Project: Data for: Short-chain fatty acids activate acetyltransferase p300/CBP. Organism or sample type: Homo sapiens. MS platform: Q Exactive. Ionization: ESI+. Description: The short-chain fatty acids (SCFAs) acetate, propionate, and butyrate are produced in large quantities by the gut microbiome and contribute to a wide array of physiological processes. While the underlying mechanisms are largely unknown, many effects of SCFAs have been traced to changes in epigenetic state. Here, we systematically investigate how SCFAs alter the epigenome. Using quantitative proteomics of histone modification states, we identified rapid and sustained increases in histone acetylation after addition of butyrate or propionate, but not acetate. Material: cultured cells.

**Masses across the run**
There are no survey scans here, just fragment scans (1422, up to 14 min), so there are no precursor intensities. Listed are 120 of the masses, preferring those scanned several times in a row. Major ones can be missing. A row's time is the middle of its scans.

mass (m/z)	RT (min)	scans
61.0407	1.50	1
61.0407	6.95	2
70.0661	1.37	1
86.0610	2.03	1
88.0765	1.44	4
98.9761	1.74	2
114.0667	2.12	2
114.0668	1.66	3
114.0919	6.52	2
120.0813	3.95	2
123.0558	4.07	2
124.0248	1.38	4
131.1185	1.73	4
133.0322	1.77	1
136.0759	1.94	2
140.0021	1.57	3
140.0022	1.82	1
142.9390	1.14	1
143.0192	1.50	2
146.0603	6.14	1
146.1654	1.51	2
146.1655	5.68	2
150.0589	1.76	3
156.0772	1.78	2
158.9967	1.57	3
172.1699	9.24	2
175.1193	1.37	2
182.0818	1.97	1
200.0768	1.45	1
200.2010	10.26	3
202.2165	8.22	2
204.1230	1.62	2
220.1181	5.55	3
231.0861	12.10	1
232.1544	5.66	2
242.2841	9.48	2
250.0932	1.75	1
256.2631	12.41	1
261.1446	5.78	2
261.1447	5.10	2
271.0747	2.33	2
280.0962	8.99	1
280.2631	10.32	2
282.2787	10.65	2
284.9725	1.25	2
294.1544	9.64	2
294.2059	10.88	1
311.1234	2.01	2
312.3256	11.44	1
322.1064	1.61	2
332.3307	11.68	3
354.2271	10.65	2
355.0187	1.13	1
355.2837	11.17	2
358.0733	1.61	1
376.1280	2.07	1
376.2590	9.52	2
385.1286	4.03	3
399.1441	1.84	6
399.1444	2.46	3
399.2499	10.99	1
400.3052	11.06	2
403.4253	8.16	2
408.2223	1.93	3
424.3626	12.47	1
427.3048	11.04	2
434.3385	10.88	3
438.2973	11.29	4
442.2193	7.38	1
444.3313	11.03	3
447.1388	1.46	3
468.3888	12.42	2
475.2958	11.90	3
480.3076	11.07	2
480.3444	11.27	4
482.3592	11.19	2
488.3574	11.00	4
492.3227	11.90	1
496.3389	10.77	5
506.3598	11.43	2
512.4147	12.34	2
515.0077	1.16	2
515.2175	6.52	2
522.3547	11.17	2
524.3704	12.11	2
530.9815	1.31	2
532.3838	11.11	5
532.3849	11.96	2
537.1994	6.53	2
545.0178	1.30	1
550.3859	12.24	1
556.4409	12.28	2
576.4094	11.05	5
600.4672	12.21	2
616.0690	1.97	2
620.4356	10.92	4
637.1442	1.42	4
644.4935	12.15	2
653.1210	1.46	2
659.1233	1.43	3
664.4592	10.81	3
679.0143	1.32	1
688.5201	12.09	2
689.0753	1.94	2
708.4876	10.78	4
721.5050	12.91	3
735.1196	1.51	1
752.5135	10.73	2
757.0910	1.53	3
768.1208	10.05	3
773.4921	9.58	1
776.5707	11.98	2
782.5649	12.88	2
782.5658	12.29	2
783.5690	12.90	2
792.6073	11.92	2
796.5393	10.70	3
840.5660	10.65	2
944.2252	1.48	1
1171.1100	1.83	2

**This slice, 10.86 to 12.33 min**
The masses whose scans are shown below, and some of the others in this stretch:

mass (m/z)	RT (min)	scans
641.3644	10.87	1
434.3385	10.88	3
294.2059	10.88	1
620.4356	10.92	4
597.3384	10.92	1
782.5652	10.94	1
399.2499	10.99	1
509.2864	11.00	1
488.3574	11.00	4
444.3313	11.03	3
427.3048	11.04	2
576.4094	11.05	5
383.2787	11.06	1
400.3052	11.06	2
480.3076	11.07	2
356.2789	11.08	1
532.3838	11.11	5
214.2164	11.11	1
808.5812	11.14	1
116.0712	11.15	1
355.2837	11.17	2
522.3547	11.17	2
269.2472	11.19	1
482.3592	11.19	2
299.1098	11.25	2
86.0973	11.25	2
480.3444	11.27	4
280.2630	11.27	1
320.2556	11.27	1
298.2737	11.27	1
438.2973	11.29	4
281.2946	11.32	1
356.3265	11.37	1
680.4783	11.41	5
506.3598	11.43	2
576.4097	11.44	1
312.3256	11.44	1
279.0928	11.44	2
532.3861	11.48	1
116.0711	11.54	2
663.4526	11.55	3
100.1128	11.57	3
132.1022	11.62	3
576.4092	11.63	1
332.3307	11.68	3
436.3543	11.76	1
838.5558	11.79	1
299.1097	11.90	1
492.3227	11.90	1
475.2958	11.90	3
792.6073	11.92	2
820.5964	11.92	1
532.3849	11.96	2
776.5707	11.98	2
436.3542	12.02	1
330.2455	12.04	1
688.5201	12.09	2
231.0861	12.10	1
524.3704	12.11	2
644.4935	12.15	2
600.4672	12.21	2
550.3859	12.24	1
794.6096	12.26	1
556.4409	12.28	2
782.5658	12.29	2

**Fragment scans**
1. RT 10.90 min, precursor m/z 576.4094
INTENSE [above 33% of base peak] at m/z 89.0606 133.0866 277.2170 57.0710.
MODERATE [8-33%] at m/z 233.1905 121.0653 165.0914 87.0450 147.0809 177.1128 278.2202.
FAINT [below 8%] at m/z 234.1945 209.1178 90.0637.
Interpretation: Likely Anapoe-X-114, CC(C)(C)CC(C)(C)c1ccc(OCCOCCOCCOCCOCCOCCOCCOCCO)cc1 (C30H54O9, [M+NH4]+). (p = 0.72). Likely class: Benzene and substituted derivatives.
Assigned peaks: 277.2170 = C18H29O2+ (*CCOCCOc1ccc(C(C)(C)CC(C)(C)C)cc1) | 233.1905 = C16H25O+ (*CCOc1ccc(C(C)(C)CC(C)(C)C)cc1) | 209.1178 = C12H17O3+ | 177.1128 = C8H17O4+ (*CCOCCOCCOCCO) | 165.0914 = C10H13O2+ | 147.0809 = C10H11O+ | 133.0866 = C6H13O3+ (*CCOCCOCCO) | 121.0653 = C8H9O+ | 89.0606 = C4H9O2+ (*CCOCCO) | 87.0450 = C4H7O2+ | 57.0710 = C4H9+ (*C(C)(C)C)
Structure candidates for C30H54O9 [M+NH4]+, most likely first: 72% Anapoe-X-114, CC(C)(C)CC(C)(C)c1ccc(OCCOCCOCCOCCOCCOCCOCCOCCO)cc1 | 28% other

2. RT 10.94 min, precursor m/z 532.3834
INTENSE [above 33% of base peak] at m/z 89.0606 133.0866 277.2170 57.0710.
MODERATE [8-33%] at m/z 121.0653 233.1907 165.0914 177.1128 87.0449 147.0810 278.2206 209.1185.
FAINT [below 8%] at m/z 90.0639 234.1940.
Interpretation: Likely CC(C)(C)CC(C)(C)c1ccc(OCCOCCOCCOCCOCCOCCOCCO)cc1 (C28H50O8, [M+NH4]+). (p = 0.78). Likely class: Benzene and substituted derivatives.
Assigned peaks: 277.2170 = C18H29O2+ (*CCOCCOc1ccc(C(C)(C)CC(C)(C)C)cc1) | 233.1907 = C16H25O+ (*CCOc1ccc(C(C)(C)CC(C)(C)C)cc1) | 209.1185 = C12H17O3+ | 165.0914 = C10H13O2+ | 147.0810 = C10H11O+ | 121.0653 = C8H9O+ | 87.0449 = C4H7O2+ | 57.0710 = C4H9+ (*C(C)(C)C)
Structure candidates for C28H50O8 [M+NH4]+, most likely first: 78% CC(C)(C)CC(C)(C)c1ccc(OCCOCCOCCOCCOCCOCCOCCO)cc1 | 22% other

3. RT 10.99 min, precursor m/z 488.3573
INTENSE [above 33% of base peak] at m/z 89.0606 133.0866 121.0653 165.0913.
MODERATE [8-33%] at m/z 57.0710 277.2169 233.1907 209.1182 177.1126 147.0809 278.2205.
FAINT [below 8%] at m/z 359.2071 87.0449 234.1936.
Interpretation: Likely CC(C)(C)CC(C)(C)c1ccc(OCCOCCOCCOCCOCCOCCO)cc1 (C26H46O7, [M+NH4]+). (p = 0.77). Likely class: Benzene and substituted derivatives.
Assigned peaks: 359.2071 = C18H31O7+ (*c1ccc(OCCOCCOCCOCCOCCOCCO)cc1) | 233.1907 = C16H25O+ (*CCOc1ccc(C(C)(C)CC(C)(C)C)cc1) | 209.1182 = C12H17O3+ | 165.0913 = C10H13O2+ | 147.0809 = C10H11O+ | 121.0653 = C8H9O+ | 87.0449 = C4H7O2+ | 57.0710 = C4H9+ (*C(C)(C)C)
Structure candidates for C26H46O7 [M+NH4]+, most likely first: 77% CC(C)(C)CC(C)(C)c1ccc(OCCOCCOCCOCCOCCOCCO)cc1 | 23% other

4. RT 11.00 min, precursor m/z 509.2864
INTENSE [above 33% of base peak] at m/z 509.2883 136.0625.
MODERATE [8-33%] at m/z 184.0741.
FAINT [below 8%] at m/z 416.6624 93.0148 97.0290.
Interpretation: Comes out with scan 3, and together they fit one molecule, C26H46O7, as [M+NH4]+ there and [M+K]+ here. Without that clue: Best ion formula, uncertain: C24H46O9P+. Another ion of the same compound would help confirm this.

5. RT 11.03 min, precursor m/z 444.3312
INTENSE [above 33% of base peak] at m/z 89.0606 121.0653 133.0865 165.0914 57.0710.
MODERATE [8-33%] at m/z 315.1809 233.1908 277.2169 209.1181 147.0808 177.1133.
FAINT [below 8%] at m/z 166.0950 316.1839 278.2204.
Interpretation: Likely CC(C)(C)CC(C)(C)c1ccc(OCCOCCOCCOCCOCCO)cc1 (C24H42O6, [M+NH4]+). (p = 0.75). Likely class: Benzene and substituted derivatives.
Assigned peaks: 315.1809 = C16H27O6+ (*c1ccc(OCCOCCOCCOCCOCCO)cc1) | 233.1908 = C16H25O+ (*CCOc1ccc(C(C)(C)CC(C)(C)C)cc1) | 209.1181 = C12H17O3+ | 165.0914 = C10H13O2+ | 147.0808 = C10H11O+ | 121.0653 = C8H9O+ | 57.0710 = C4H9+ (*C(C)(C)C)
Structure candidates for C24H42O6 [M+NH4]+, most likely first: 75% CC(C)(C)CC(C)(C)c1ccc(OCCOCCOCCOCCOCCO)cc1 | 25% other

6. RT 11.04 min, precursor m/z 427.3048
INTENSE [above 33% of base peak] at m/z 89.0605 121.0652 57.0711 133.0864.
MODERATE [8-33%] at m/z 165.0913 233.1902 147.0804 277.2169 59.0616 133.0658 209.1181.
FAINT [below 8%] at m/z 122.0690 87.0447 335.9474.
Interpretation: Comes out with scan 5, and together they fit one molecule, C24H42O6, as [M+NH4]+ there and [M+H]+ here. Tentatively CC(C)(C)CC(C)(C)c1ccc(OCCOCCOCCOCCOCCO)cc1 (C24H42O6, [M+H]+). (p = 0.67).
Assigned peaks: 277.2169 = C18H29O2+ | 233.1902 = C16H25O+ | 209.1181 = C12H17O3+ | 165.0913 = C10H13O2+ | 147.0804 = C10H11O+ | 133.0658 = C9H9O+ | 121.0652 = C8H9O+ | 87.0447 = C4H7O2+ | 57.0711 = C4H9+
Structure candidates for C24H42O6 [M+H]+, most likely first: 67% CC(C)(C)CC(C)(C)c1ccc(OCCOCCOCCOCCOCCO)cc1 | 33% other

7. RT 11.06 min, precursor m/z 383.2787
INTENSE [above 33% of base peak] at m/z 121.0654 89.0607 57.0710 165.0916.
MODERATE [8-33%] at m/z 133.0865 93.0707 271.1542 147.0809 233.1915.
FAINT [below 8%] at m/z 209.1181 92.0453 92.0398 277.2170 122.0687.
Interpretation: Likely Triton X-45(n=4), CC(C)(C)CC(C)(C)c1ccc(OCCOCCOCCOCCO)cc1 (C22H38O5, [M+H]+). (p = 0.76).
Assigned peaks: 277.2170 = C18H29O2+ (*CCOCCOc1ccc(C(C)(C)CC(C)(C)C)cc1) | 271.1542 = C14H23O5+ (*c1ccc(OCCOCCOCCOCCO)cc1) | 233.1915 = C16H25O+ (*CCOc1ccc(C(C)(C)CC(C)(C)C)cc1) | 209.1181 = C12H17O3+ | 165.0916 = C10H13O2+ | 147.0809 = C10H11O+ | 121.0654 = C8H9O+ | 93.0707 = C7H9+ | 57.0710 = C4H9+ (*C(C)(C)C)
Structure candidates for C22H38O5 [M+H]+, most likely first: 76% Triton X-45(n=4), CC(C)(C)CC(C)(C)c1ccc(OCCOCCOCCOCCO)cc1 | 24% other

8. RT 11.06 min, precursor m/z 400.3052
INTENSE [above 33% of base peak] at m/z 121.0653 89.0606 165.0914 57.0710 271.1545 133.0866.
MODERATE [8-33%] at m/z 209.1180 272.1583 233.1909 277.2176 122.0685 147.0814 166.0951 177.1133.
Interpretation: Appears at about the same time as scan 7, and together they fit one molecule, C22H38O5, as [M+H]+ there and [M+NH4]+ here. Likely Triton X-45(n=4), CC(C)(C)CC(C)(C)c1ccc(OCCOCCOCCOCCO)cc1 (C22H38O5, [M+NH4]+). (p = 0.78).
Assigned peaks: 271.1545 = C14H23O5+ (*c1ccc(OCCOCCOCCOCCO)cc1) | 209.1180 = C12H17O3+ | 165.0914 = C10H13O2+ | 147.0814 = C10H11O+ | 121.0653 = C8H9O+ | 57.0710 = C4H9+ (*C(C)(C)C)
Structure candidates for C22H38O5 [M+NH4]+, most likely first: 78% Triton X-45(n=4), CC(C)(C)CC(C)(C)c1ccc(OCCOCCOCCOCCO)cc1 | 22% other

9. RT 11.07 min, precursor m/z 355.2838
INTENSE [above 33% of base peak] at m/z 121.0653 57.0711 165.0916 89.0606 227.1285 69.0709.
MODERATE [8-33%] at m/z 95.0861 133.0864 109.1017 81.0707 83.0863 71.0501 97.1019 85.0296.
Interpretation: Best ion formula, uncertain: C21H39O4+. (p = 0.56).
Assigned peaks: 227.1285 = C12H19O4+ | 165.0916 = C10H13O2+ | 121.0653 = C8H9O+ | 109.1017 = C8H13+ | 97.1019 = C7H13+ | 95.0861 = C7H11+ | 85.0296 = C4H5O2+ | 83.0863 = C6H11+ | 81.0707 = C6H9+ | 71.0501 = C4H7O+ | 69.0709 = C5H9+ | 57.0711 = C4H9+

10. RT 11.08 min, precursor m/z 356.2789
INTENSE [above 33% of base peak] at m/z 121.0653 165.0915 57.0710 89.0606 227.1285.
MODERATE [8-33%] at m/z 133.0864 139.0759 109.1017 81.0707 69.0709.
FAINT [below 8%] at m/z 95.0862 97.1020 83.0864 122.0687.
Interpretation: Likely CC(C)(C)CC(C)(C)c1ccc(OCCOCCOCCO)cc1 (C20H34O4, [M+NH4]+). (p = 0.71).
Assigned peaks: 227.1285 = C12H19O4+ (*c1ccc(OCCOCCOCCO)cc1) | 165.0915 = C10H13O2+ | 139.0759 = C8H11O2+ | 121.0653 = C8H9O+ | 109.1017 = C8H13+ | 97.1020 = C7H13+ | 95.0862 = C7H11+ | 83.0864 = C6H11+ | 81.0707 = C6H9+ | 69.0709 = C5H9+ | 57.0710 = C4H9+ (*C(C)(C)C)
Structure candidates for C20H34O4 [M+NH4]+, most likely first: 71% CC(C)(C)CC(C)(C)c1ccc(OCCOCCOCCO)cc1 | 29% other

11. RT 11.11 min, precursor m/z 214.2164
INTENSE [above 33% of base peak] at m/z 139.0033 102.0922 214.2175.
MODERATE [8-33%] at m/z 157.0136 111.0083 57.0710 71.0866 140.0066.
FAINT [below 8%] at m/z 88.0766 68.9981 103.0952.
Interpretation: C13H28NO+; most likely C13H27NO as [M+H]+. No structure assigned.

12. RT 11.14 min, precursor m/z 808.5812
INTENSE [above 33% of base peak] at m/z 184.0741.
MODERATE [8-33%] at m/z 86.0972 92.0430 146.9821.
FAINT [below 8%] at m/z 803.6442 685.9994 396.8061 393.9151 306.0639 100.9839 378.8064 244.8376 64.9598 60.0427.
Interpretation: Likely the lipid PC 38:5 (C46H82NO8P, [M+H]+). (p = 0.72).
Assigned peaks: 184.0741 = C5H15NO4P+ | 86.0972 = C5H12N+

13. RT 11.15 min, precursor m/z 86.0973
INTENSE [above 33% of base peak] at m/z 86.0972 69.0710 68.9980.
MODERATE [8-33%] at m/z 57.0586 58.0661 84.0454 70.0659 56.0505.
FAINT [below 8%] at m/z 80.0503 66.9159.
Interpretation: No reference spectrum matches. No formula scored well. Neutral losses: NH3 to 69.0710, C2H4 to 58.0661. By mass alone: 70.0659 C4H8N+, 69.0710 C5H9+, 58.0661 C3H8N+, 56.0505 C3H6N+. Commonly read as 70.0659 (proline immonium), though other structures fit.

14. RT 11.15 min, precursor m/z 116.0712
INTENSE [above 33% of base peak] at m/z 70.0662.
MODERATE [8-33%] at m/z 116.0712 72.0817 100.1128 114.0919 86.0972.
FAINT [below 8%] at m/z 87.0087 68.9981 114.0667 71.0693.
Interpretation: Tentatively Proline, O=C(O)C1CCCN1 or a related isomer (C5H9NO2, [M+H]+). (p = 0.69).
Assigned peaks: 72.0817 = C4H10N+ | 70.0662 = C4H8N+
Structure candidates for C5H9NO2 [M+H]+, most likely first: 48% Proline, O=C(O)C1CCCN1 | 52% other

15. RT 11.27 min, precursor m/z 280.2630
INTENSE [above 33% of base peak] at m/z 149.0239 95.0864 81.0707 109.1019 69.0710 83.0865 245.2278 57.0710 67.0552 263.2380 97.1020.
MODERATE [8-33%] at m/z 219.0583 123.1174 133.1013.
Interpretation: Composition C18H34NO+; not identified further. (p = 0.96).
Assigned peaks: 263.2380 = C18H31O+ | 245.2278 = C18H29+ | 133.1013 = C10H13+ | 123.1174 = C9H15+ | 109.1019 = C8H13+ | 97.1020 = C7H13+ | 95.0864 = C7H11+ | 83.0865 = C6H11+ | 81.0707 = C6H9+ | 69.0710 = C5H9+ | 67.0552 = C5H7+ | 57.0710 = C4H9+

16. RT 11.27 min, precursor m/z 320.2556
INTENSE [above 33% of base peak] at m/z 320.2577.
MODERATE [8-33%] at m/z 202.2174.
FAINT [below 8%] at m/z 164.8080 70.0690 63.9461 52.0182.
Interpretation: Composition C18H35NNaO2+; not identified further. Another ion of the same compound would help confirm this.

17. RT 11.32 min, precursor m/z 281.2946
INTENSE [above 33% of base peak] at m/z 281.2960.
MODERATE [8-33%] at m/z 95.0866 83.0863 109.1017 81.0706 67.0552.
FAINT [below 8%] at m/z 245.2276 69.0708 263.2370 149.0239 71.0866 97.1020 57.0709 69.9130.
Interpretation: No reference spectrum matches. No formula scored well. By mass alone: 109.1017 C8H13+, 97.1020 C7H13+, 95.0866 C7H11+, 83.0863 C6H11+, 81.0706 C6H9+, 71.0866 C5H11+, 69.0708 C5H9+, 67.0552 C5H7+, 57.0709 C4H9+.

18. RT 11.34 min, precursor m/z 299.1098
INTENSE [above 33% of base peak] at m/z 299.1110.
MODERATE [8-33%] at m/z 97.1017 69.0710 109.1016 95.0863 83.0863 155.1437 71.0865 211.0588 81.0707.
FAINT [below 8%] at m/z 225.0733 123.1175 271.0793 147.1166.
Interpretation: Likely Triethyl citrate, CCOC(=O)CC(O)(CC(=O)OCC)C(=O)OCC (C12H20O7, [M+Na]+). This scan alone may not settle the call. (p = 0.77).
Assigned peaks: 299.1110 = precursor | 271.0793 = C10H16NaO7+ | 225.0733 = C9H14NaO5+ | 211.0588 = C8H12NaO5+ | 147.1166 = C11H15+ | 123.1175 = C9H15+ | 109.1016 = C8H13+ | 97.1017 = C7H13+ | 95.0863 = C7H11+ | 83.0863 = C6H11+ | 81.0707 = C6H9+ | 71.0865 = C5H11+ | 69.0710 = C5H9+
Structure candidates for C12H20O7 [M+Na]+, most likely first: 77% Triethyl citrate, CCOC(=O)CC(O)(CC(=O)OCC)C(=O)OCC | 23% other

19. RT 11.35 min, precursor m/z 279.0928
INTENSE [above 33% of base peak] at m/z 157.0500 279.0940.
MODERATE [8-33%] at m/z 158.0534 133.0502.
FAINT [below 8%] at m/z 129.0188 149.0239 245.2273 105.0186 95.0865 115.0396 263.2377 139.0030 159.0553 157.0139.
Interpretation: Best ion formula, uncertain: C18H16OP+. Much of the strong signal is not assigned to this ion.

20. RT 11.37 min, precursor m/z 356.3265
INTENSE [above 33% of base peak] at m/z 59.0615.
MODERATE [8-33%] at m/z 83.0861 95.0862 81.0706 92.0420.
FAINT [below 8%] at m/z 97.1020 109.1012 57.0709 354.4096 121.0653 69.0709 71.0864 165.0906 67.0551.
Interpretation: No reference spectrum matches. Tentative formulas, best first: C20H42N3O2+ 0.29. By mass alone: 109.1012 C8H13+, 97.1020 C7H13+, 95.0862 C7H11+, 83.0861 C6H11+, 81.0706 C6H9+, 59.0615 C2H7N2+.

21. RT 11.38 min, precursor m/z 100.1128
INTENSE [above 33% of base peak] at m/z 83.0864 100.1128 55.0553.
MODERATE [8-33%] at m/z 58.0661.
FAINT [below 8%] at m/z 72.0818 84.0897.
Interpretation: C6H14N+; most likely C6H13N as [M+H]+. No structure assigned. (p = 0.87).
Assigned peaks: 100.1128 = precursor | 83.0864 = C6H11+ | 72.0818 = C4H10N+ | 58.0661 = C3H8N+ | 55.0553 = C4H7+
Structure candidates for C6H13N [M+H]+, most likely first: 12% Cyclohexylamine, NC1CCCCC1 | 4% 2,2,3,3-tetramethylaziridine, CC1(C)NC1(C)C | 84% other

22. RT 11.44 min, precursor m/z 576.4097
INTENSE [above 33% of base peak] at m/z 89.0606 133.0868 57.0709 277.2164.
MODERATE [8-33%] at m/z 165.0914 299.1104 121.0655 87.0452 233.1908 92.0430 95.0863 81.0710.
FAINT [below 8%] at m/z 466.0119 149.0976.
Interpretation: Tentatively Anapoe-X-114, CC(C)(C)CC(C)(C)c1ccc(OCCOCCOCCOCCOCCOCCOCCOCCO)cc1 (C30H54O9, [M+NH4]+). (p = 0.69). Likely class: Benzene and substituted derivatives.
Assigned peaks: 277.2164 = C18H29O2+ | 233.1908 = C16H25O+ | 165.0914 = C10H13O2+ | 149.0976 = C10H13O+ | 133.0868 = C6H13O3+ | 121.0655 = C8H9O+ | 95.0863 = C7H11+ | 89.0606 = C4H9O2+ | 87.0452 = C4H7O2+ | 81.0710 = C6H9+ | 57.0709 = C4H9+
Structure candidates for C30H54O9 [M+NH4]+, most likely first: 69% Anapoe-X-114, CC(C)(C)CC(C)(C)c1ccc(OCCOCCOCCOCCOCCOCCOCCOCCO)cc1 | 31% other

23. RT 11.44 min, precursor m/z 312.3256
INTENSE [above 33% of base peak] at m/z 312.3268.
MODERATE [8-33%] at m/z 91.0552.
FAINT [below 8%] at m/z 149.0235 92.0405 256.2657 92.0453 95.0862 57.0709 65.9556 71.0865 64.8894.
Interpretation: Best ion formula, uncertain: C20H42NO+.

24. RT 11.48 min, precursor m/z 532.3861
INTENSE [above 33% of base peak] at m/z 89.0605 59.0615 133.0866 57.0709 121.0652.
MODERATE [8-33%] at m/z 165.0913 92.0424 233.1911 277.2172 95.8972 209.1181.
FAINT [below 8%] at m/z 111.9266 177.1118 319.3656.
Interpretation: Tentatively CC(C)(C)CC(C)(C)c1ccc(OCCOCCOCCOCCOCCOCCOCCO)cc1 (C28H50O8, [M+NH4]+). (p = 0.55).
Assigned peaks: 277.2172 = C18H29O2+ | 233.1911 = C16H25O+ | 209.1181 = C12H17O3+ | 165.0913 = C10H13O2+ | 121.0652 = C8H9O+ | 57.0709 = C4H9+
Structure candidates for C28H50O8 [M+NH4]+, most likely first: 55% CC(C)(C)CC(C)(C)c1ccc(OCCOCCOCCOCCOCCOCCOCCO)cc1 | 5% CCCCCCCCc1ccc(OCCOCCOCCOCCOCCOCCOCCO)cc1 | 40% other

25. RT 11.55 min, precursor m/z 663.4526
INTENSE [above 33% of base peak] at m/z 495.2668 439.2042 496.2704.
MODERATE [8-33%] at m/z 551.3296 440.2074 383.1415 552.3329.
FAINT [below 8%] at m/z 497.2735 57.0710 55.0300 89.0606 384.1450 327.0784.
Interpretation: Likely Tris(2,4-di-tert-butylphenyl)phosphate, CC(C)(C)c1ccc(OP(=O)(Oc2ccc(C(C)(C)C)cc2C(C)(C)C)Oc2ccc(C(C)(C)C)cc2C(C)(C)C)c(C(C)(C)C)c1 (C42H63O4P, [M+H]+). (p = 0.83). Likely class: Organic phosphoric acids and derivatives.
Assigned peaks: 551.3296 = C34H48O4P+ | 495.2668 = C30H40O4P+ | 439.2042 = C26H32O4P+ | 383.1415 = C22H24O4P+ | 57.0710 = C4H9+ (*C(C)(C)C)
Structure candidates for C42H63O4P [M+H]+, most likely first: 83% Tris(2,4-di-tert-butylphenyl)phosphate, CC(C)(C)c1ccc(OP(=O)(Oc2ccc(C(C)(C)C)cc2C(C)(C)C)Oc2ccc(C(C)(C)C)cc2C(C)(C)C)c(C(C)(C)C)c1 | 17% other

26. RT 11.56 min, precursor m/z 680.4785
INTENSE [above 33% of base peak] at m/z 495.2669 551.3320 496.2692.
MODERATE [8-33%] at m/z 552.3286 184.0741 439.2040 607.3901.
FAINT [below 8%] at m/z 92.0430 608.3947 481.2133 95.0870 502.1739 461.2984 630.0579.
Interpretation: Best ion formula, uncertain: C42H67NO4P+. (p = 0.67).
Assigned peaks: 552.3286 = C33H47NO4P+ | 551.3320 = C34H48O4P+ | 495.2669 = C30H40O4P+ | 439.2040 = C26H32O4P+ | 184.0741 = C5H15NO4P+

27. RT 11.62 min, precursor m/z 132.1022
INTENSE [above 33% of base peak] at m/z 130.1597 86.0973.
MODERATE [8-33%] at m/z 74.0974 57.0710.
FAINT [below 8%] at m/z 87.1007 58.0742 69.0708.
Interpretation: Composition C6H14NO2+; not identified further.

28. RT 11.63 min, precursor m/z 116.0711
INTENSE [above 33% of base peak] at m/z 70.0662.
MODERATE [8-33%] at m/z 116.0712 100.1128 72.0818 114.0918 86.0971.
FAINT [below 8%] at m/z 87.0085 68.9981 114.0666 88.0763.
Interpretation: Tentatively Proline, O=C(O)C1CCCN1 or a related isomer (C5H9NO2, [M+H]+). (p = 0.69). Likely class: Carboxylic acids and derivatives.
Assigned peaks: 72.0818 = C4H10N+ | 70.0662 = C4H8N+
Structure candidates for C5H9NO2 [M+H]+, most likely first: 48% Proline, O=C(O)C1CCCN1 | 52% other

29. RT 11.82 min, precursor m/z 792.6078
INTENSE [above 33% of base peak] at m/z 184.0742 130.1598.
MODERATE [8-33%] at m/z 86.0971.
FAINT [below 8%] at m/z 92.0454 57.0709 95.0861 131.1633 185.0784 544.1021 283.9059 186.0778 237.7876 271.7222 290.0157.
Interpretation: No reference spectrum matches. No formula scored well. By mass alone: 130.1598 C8H20N+, 86.0971 C5H12N+, 57.0709 C4H9+.

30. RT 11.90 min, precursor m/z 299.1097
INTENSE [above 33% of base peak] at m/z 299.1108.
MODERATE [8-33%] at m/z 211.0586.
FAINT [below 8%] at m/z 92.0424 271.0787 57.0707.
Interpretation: Likely Triethyl citrate, CCOC(=O)CC(O)(CC(=O)OCC)C(=O)OCC (C12H20O7, [M+Na]+). (p = 0.88).
Assigned peaks: 299.1108 = precursor | 271.0787 = C10H16NaO7+ | 211.0586 = C8H12NaO5+ | 57.0707 = C4H9+
Structure candidates for C12H20O7 [M+Na]+, most likely first: 88% Triethyl citrate, CCOC(=O)CC(O)(CC(=O)OCC)C(=O)OCC | 12% other

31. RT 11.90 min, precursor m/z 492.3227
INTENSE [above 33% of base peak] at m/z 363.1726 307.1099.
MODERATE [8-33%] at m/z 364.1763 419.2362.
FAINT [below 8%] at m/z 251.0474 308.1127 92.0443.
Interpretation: Tentatively bis(2,4-ditert-butylphenyl) hydrogen phosphate, CC(C)(C)c1ccc(OP(=O)(O)Oc2ccc(C(C)(C)C)cc2C(C)(C)C)c(C(C)(C)C)c1 (C28H43O4P, [M+NH4]+). (p = 0.63).
Assigned peaks: 419.2362 = C24H36O4P+ | 363.1726 = C20H28O4P+ | 307.1099 = C16H20O4P+ | 251.0474 = C12H12O4P+
Structure candidates for C28H43O4P [M+NH4]+, most likely first: 63% bis(2,4-ditert-butylphenyl) hydrogen phosphate, CC(C)(C)c1ccc(OP(=O)(O)Oc2ccc(C(C)(C)C)cc2C(C)(C)C)c(C(C)(C)C)c1 | 4% bis(2,6-ditert-butylphenyl) hydrogen phosphate, CC(C)(C)c1cccc(C(C)(C)C)c1OP(=O)(O)Oc1c(C(C)(C)C)cccc1C(C)(C)C | 3% bis(3,5-ditert-butylphenyl) hydrogen phosphate, CC(C)(C)c1cc(OP(=O)(O)Oc2cc(C(C)(C)C)cc(C(C)(C)C)c2)cc(C(C)(C)C)c1 | 30% other

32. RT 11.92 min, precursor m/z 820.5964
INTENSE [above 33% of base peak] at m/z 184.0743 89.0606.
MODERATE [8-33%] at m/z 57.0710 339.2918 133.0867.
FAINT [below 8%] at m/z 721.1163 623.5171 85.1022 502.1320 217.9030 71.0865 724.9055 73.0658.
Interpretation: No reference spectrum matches. No formula scored well. By mass alone: 133.0867 C6H13O3+, 89.0606 C4H9O2+, 85.1022 C6H13+, 73.0658 C4H9O+, 71.0865 C5H11+, 57.0710 C4H9+. Commonly read as 89.0606 (polyethylene glycol unit), though other structures fit.

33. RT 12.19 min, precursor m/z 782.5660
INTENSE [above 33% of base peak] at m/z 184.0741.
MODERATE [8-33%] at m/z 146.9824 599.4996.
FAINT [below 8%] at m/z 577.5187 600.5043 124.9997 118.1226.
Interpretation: Best ion formula, uncertain: C42H82NNaO8P+. (p = 0.64).
Assigned peaks: 146.9824 = C2H5NaO4P+

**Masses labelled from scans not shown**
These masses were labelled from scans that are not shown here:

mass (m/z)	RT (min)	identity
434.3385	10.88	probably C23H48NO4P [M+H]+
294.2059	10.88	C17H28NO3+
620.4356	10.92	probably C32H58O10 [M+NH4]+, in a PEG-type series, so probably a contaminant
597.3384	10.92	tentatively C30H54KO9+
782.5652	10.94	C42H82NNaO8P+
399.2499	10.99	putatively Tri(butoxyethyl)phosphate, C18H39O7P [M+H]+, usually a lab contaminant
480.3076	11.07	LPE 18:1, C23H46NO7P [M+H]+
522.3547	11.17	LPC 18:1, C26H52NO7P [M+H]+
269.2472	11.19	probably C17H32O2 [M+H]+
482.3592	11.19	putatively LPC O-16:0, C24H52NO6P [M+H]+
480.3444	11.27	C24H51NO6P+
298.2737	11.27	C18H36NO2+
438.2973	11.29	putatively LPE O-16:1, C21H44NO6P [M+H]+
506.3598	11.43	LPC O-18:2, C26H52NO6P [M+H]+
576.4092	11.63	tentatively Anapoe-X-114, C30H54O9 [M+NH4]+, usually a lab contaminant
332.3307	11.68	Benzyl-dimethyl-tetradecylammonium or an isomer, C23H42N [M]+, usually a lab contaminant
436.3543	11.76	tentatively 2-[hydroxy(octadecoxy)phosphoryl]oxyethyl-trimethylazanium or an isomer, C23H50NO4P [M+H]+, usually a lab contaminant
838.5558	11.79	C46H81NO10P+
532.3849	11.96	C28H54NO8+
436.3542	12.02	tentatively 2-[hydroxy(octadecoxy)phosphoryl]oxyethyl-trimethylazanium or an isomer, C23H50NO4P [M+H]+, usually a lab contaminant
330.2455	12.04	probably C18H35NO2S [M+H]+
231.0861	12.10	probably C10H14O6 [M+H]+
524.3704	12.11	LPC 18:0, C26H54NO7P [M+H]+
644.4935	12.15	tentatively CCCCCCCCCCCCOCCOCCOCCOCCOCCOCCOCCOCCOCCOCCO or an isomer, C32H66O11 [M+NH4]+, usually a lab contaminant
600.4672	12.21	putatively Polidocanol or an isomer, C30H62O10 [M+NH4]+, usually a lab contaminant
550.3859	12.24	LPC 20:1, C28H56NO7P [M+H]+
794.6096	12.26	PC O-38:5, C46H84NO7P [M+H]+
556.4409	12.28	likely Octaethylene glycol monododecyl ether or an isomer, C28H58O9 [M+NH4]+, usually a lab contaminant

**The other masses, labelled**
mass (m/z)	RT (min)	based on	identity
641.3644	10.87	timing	probably [M+K]+ of the molecule that gives 620.4356 (C32H58O10), in a PEG-type series, so probably a contaminant
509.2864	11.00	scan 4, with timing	tentatively C24H46O9P+, though it may just be [M+K]+ of the molecule that gives 488.3574 (C26H46O7), usually a lab contaminant
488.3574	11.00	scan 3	likely CC(C)(C)CC(C)(C)c1ccc(OCCOCCOCCOCCOCCOCCO)cc1, C26H46O7 [M+NH4]+, usually a lab contaminant
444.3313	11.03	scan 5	likely CC(C)(C)CC(C)(C)c1ccc(OCCOCCOCCOCCOCCO)cc1, C24H42O6 [M+NH4]+, usually a lab contaminant
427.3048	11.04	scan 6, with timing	probably [M+H]+ of the molecule that gives 444.3313 (likely CC(C)(C)CC(C)(C)c1ccc(OCCOCCOCCOCCOCCO)cc1), usually a lab contaminant
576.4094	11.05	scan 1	likely Anapoe-X-114, C30H54O9 [M+NH4]+, usually a lab contaminant
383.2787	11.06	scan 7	likely Triton X-45(n=4), C22H38O5 [M+H]+, usually a lab contaminant
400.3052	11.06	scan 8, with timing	probably [M+NH4]+ of the molecule that gives 383.2787 (likely Triton X-45(n=4)), usually a lab contaminant
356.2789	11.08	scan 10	likely CC(C)(C)CC(C)(C)c1ccc(OCCOCCOCCO)cc1, C20H34O4 [M+NH4]+, usually a lab contaminant
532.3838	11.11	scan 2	likely CC(C)(C)CC(C)(C)c1ccc(OCCOCCOCCOCCOCCOCCOCCO)cc1, C28H50O8 [M+NH4]+, usually a lab contaminant
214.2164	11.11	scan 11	probably C13H27NO [M+H]+
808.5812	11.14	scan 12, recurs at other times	likely PC 38:5, C46H82NO8P [M+H]+ (perhaps background, or a peak's tail)
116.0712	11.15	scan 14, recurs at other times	tentatively Proline or an isomer, C5H9NO2 [M+H]+ (perhaps background, or a peak's tail)
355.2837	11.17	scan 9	tentatively C21H39O4+
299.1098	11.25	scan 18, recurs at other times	likely Triethyl citrate, C12H20O7 [M+Na]+, usually a lab contaminant (perhaps background, or a peak's tail)
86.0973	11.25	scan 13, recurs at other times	unassigned (perhaps background, or a peak's tail)
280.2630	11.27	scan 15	C18H34NO+
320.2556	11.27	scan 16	probably C18H35NNaO2+
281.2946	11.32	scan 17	unassigned
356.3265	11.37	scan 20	unassigned
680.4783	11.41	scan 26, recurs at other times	tentatively C42H67NO4P+ (perhaps background, or a peak's tail)
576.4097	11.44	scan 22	tentatively Anapoe-X-114, C30H54O9 [M+NH4]+, usually a lab contaminant
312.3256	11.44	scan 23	tentatively C20H42NO+
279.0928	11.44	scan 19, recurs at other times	tentatively C18H16OP+ (the spectrum may be mixed) (perhaps background, or a peak's tail)
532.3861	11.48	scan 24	tentatively CC(C)(C)CC(C)(C)c1ccc(OCCOCCOCCOCCOCCOCCOCCO)cc1, C28H50O8 [M+NH4]+, usually a lab contaminant
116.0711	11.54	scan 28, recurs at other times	tentatively Proline or an isomer, C5H9NO2 [M+H]+ (perhaps background, or a peak's tail)
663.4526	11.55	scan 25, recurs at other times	likely Tris(2,4-di-tert-butylphenyl)phosphate, C42H63O4P [M+H]+, usually a lab contaminant (perhaps background, or a peak's tail)
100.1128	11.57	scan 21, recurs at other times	probably C6H13N [M+H]+ (perhaps background, or a peak's tail)
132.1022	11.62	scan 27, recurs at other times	probably C6H14NO2+ (perhaps background, or a peak's tail)
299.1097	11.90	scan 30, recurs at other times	likely Triethyl citrate, C12H20O7 [M+Na]+, usually a lab contaminant (perhaps background, or a peak's tail)
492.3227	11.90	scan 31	tentatively bis(2,4-ditert-butylphenyl) hydrogen phosphate, C28H43O4P [M+NH4]+, usually a lab contaminant
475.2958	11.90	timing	probably [M+H]+ of the molecule that gives 492.3227 (C28H43O4P), usually a lab contaminant
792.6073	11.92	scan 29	unassigned
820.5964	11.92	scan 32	unassigned
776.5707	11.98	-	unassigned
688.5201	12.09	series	probably a PEG-type polymer or detergent, in a series with steps of C2H4O
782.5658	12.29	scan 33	tentatively C42H82NNaO8P+

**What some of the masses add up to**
- At 10.92 min, 2 masses probably come from one molecule, C32H58O10, in a PEG-type series, so probably a contaminant: 620.4356 [M+NH4]+ and 641.3644 [M+K]+.
- At 11.03 min, 2 masses probably come from one molecule, likely CC(C)(C)CC(C)(C)c1ccc(OCCOCCOCCOCCOCCO)cc1 (C24H42O6), usually a lab contaminant: 444.3313 [M+NH4]+ and 427.3048 [M+H]+.
- At 11.06 min, 2 masses probably come from one molecule, likely Triton X-45(n=4) (C22H38O5), usually a lab contaminant: 383.2787 [M+H]+ and 400.3052 [M+NH4]+.
- At 11.90 min, 2 masses probably come from one molecule, tentatively bis(2,4-ditert-butylphenyl) hydrogen phosphate (C28H43O4P), usually a lab contaminant: 492.3227 [M+NH4]+ and 475.2958 [M+H]+.